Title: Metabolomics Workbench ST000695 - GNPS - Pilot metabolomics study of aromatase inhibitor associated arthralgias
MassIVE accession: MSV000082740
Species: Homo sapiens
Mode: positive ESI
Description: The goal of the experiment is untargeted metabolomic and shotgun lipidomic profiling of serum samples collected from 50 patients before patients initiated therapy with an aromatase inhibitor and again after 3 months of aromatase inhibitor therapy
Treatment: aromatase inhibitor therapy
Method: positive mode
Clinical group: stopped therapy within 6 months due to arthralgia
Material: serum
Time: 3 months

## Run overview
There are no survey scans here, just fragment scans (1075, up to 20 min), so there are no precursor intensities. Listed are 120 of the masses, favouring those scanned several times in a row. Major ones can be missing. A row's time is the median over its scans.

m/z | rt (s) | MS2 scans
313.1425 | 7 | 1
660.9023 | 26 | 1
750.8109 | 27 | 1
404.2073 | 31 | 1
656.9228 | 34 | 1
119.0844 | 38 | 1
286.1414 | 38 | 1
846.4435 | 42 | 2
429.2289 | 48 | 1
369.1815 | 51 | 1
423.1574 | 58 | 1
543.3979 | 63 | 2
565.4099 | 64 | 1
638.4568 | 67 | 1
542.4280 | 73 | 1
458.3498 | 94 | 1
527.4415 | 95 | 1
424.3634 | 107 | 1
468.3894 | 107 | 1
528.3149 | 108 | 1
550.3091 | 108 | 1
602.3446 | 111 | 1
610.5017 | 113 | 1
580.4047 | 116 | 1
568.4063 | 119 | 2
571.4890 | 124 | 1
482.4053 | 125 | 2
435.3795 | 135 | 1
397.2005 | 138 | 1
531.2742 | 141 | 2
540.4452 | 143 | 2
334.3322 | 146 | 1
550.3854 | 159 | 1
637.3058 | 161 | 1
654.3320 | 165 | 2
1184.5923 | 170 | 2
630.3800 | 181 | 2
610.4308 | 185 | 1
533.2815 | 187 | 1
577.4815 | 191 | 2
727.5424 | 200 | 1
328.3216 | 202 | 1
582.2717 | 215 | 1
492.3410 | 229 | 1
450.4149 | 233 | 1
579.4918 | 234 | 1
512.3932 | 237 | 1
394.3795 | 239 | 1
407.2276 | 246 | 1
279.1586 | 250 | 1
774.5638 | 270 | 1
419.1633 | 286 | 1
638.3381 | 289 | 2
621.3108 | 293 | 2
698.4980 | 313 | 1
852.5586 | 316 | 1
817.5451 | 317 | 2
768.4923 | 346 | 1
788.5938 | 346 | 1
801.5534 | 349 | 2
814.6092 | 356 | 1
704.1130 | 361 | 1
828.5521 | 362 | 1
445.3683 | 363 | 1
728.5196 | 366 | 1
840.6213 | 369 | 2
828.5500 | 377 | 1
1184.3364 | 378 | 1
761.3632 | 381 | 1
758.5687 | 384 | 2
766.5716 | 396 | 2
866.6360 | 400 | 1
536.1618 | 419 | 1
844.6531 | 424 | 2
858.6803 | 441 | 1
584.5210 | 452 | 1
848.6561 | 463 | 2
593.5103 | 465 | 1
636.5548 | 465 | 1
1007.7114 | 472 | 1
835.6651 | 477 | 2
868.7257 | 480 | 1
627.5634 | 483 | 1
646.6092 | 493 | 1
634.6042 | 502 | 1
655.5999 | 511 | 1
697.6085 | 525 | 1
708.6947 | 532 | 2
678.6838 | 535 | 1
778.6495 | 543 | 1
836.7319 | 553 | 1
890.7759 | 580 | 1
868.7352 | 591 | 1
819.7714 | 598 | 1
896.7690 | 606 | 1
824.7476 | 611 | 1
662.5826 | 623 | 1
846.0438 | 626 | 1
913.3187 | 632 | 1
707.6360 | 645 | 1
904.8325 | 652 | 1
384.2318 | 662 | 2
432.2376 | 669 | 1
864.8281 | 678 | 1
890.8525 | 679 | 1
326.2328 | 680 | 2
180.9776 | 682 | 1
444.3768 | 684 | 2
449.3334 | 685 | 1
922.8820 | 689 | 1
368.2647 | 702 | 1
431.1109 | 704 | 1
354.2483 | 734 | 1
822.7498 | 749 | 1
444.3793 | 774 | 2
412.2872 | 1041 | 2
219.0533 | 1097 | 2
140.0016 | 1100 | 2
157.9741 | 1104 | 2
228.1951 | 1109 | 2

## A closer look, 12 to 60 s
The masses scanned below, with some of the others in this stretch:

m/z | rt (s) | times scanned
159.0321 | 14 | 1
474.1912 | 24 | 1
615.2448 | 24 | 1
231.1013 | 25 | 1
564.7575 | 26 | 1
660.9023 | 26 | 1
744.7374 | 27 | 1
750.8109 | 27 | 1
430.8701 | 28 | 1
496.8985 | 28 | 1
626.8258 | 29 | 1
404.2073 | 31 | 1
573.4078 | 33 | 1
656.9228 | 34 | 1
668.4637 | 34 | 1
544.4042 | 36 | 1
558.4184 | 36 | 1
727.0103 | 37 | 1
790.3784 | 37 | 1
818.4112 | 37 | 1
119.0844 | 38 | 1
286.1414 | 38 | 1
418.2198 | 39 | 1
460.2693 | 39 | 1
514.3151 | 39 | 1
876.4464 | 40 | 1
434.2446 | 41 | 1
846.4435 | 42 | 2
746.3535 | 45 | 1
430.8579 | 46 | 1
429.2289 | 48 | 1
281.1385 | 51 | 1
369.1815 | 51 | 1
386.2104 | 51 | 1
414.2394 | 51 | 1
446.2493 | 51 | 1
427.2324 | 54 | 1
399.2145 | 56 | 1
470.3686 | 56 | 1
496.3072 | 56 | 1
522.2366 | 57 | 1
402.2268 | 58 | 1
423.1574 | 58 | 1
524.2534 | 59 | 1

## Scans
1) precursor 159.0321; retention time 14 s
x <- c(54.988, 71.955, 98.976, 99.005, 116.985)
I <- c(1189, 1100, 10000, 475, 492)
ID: Likely inorganic or metal-containing ion.

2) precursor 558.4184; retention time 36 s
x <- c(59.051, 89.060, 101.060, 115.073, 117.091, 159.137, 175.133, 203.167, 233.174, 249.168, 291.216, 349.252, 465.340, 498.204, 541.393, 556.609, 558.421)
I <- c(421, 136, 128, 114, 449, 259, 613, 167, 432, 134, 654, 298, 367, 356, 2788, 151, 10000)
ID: Likely PPG (9), CC(O)COC(C)COC(C)COC(C)COC(C)COC(C)COC(C)COC(C)COC(C)CO or a close isomer (C27H56O10, [M+NH4]+).
Peaks: 558.421 C27H60NO10+ (precursor); 541.393 C27H57O10+ loss of NH3; 465.340 C24H49O8+; 291.216 C15H31O5+; 233.174 C12H25O4+; 175.133 C9H19O3+; 117.091 C6H13O2+; 101.060 C5H9O2+; 89.060 C4H9O2+
Ranked candidates for C27H56O10 [M+NH4]+: PPG (9), CC(O)COC(C)COC(C)COC(C)COC(C)COC(C)COC(C)COC(C)COC(C)CO: 0.43; not listed: 0.57

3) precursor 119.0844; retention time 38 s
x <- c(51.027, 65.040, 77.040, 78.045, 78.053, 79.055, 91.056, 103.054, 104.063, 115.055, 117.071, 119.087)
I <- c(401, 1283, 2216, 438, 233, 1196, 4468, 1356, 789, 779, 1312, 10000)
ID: Ion formula C9H11+; adduct and structure open. Likely class: Benzene and substituted derivatives.
Peaks: 104.063 C8H8+•; 103.054 C8H7+ loss of CH4; 79.055 C6H7+ loss of C3H4; 77.040 C6H5+ loss of C3H6; 65.040 C5H5+ loss of C4H6

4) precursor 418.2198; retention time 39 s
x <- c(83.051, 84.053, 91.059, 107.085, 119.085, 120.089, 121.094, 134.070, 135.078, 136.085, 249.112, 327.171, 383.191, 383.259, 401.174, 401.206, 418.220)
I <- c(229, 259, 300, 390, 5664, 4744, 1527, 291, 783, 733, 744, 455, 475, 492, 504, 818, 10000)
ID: Fragments with one fitting formula: 119.085 C9H11+, 107.085 C8H11+. No confident formula. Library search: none.

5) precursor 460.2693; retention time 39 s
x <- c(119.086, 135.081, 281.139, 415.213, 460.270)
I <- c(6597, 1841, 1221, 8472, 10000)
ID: Ion formula probably C26H38NO6+.
Peaks: 460.270 C26H38NO6+ (precursor); 415.213 C24H31O6+ loss of C2H7N; 281.139 C15H21O5+; 135.081 C9H11O+; 119.086 C9H11+

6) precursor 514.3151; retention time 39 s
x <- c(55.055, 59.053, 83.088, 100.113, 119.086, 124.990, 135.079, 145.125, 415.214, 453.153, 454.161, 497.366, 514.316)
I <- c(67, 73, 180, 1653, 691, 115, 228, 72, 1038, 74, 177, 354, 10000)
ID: Fragments with one fitting formula: 119.086 C9H11+, 100.113 C6H14N+. No confident formula. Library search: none.

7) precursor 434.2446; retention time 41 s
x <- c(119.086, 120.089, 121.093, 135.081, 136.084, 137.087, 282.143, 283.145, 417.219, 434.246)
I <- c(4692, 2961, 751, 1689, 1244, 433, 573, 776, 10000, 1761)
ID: Neutral losses: NH3 to 417.219. Fragments with one fitting formula: 119.086 C9H11+. Tentative formulas, best first: C23H36N3O3S+ 0.37. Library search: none.

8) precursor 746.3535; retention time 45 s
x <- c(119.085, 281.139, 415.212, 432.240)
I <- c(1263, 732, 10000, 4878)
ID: Fragments with one fitting formula: 119.085 C9H11+. Tentative formulas, best first: C43H56NO6S2+ 0.31. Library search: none.

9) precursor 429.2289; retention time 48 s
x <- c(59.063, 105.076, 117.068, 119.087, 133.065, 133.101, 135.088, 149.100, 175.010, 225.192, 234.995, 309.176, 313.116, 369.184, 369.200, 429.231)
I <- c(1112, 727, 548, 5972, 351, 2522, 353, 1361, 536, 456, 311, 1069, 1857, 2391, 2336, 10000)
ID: Ion formula probably C25H33O6+. This scan alone may not settle the call.

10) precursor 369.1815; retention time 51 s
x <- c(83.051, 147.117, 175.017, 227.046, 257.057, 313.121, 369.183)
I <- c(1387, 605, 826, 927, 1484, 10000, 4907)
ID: Neutral losses: C4H8 to 313.121. Tentative formulas, best first: C19H30O5P+ 0.62; C24H26NaO2+ 0.10. If right, neutral C19H29O5P, [M+H]+. Under C19H30O5P+: assigned product ions: 313.121 C15H22O5P+, 257.057 C11H14O5P+, 227.046 C10H12O4P+, 147.117 C11H15+. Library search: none.

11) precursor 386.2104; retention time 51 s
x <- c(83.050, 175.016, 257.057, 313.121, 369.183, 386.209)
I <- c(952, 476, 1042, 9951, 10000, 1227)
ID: Ion formula probably C19H33NO5P+.
Peaks: 386.209 C19H33NO5P+ (precursor); 369.183 C19H30O5P+ loss of NH3; 313.121 C15H22O5P+ loss of C4H11N; 257.057 C11H14O5P+; 175.016 C6H8O4P+; 83.050 C5H7O+

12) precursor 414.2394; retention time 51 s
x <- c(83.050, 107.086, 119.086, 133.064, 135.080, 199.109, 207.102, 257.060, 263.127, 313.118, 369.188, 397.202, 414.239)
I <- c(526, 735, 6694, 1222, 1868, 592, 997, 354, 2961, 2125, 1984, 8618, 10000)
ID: Fragments with one fitting formula: 119.086 C9H11+, 107.086 C8H11+, 83.050 C5H7O+. No confident formula. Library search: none.

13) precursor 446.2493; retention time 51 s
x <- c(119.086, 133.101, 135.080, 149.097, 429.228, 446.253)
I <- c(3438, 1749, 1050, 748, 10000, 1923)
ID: Fragments with one fitting formula: 149.097 C10H13O+, 133.101 C10H13+, 119.086 C9H11+. No confident formula. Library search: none.

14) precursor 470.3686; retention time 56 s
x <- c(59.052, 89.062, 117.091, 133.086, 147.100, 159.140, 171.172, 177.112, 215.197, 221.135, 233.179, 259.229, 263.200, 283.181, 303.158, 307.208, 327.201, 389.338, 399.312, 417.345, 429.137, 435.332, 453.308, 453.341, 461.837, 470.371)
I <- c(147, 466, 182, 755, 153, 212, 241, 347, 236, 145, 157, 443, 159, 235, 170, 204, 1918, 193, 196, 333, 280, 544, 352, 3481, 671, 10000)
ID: Ion formula probably C23H52NO8+.
Peaks: 470.371 C23H52NO8+ (precursor); 453.341 C23H49O8+ loss of NH3; 435.332 C23H47O7+ loss of H2O + NH3; 399.312 C23H43O5+; 327.201 C14H31O8+; 177.112 C8H17O4+; 133.086 C6H13O3+; 117.091 C6H13O2+
Ranked candidates for C23H48O8 [M+NH4]+: CCCCCCCCCOCCOCCOCCOCCOCCOCCOCCO: 0.38; not listed: 0.62

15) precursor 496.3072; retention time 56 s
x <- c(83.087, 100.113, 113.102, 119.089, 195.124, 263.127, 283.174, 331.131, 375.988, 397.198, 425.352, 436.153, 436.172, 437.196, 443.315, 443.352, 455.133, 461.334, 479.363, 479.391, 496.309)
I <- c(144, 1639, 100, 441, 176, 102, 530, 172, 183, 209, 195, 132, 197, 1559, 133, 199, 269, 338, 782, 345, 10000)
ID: Fragments with one fitting formula: 100.113 C6H14N+, 83.087 C6H11+. No confident formula. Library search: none.

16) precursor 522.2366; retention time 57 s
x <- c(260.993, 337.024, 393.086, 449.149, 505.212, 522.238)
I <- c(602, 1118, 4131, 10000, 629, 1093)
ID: Tentative formulas, best first: C23H40NO10S+ 0.59. If right, neutral C23H36O10S, [M+NH4]+. Under C23H40NO10S+: assigned ions: 505.212 C23H37O10S+, 449.149 C19H29O10S+, 393.086 C15H21O10S+, 337.024 C11H13O10S+, 260.993 C5H9O10S+. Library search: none.

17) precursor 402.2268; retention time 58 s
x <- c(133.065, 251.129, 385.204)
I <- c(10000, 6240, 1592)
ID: Ion formula probably C23H32NO5+.
Peaks: 385.204 C23H29O5+ loss of NH3; 251.129 C14H19O4+; 133.065 C9H9O+

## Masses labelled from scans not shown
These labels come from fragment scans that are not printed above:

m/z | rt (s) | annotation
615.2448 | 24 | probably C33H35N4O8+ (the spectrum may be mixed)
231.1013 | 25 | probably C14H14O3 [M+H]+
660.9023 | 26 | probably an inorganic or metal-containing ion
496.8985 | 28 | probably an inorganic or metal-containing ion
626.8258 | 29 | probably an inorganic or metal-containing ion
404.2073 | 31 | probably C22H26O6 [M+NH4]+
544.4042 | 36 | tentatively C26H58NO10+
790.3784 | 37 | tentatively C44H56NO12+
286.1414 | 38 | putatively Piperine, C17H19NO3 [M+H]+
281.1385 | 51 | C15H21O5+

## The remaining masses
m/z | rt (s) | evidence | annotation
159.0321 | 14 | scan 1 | probably an inorganic or metal-containing ion
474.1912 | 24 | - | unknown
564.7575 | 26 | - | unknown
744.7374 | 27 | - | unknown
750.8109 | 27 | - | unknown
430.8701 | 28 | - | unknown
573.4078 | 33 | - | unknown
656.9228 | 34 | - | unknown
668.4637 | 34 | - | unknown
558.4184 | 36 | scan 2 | likely PPG (9) or an isomer, C27H56O10 [M+NH4]+, usually a lab contaminant
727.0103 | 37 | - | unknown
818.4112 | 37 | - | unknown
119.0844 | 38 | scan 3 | C9H11+
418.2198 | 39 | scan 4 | unknown
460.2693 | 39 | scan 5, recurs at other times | tentatively C26H38NO6+ (perhaps background, or a peak's tail)
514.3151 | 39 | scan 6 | unknown
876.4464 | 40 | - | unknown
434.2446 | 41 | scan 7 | unknown
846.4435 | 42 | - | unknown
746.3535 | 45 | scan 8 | unknown
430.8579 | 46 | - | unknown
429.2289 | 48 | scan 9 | tentatively C25H33O6+
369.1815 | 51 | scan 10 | unknown
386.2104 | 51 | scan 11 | tentatively C19H33NO5P+
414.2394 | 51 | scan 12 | unknown
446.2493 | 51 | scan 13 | unknown
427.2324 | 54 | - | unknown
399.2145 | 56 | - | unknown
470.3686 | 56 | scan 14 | tentatively C23H52NO8+
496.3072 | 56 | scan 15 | unknown
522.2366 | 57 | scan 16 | unknown
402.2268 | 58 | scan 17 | tentatively C23H32NO5+
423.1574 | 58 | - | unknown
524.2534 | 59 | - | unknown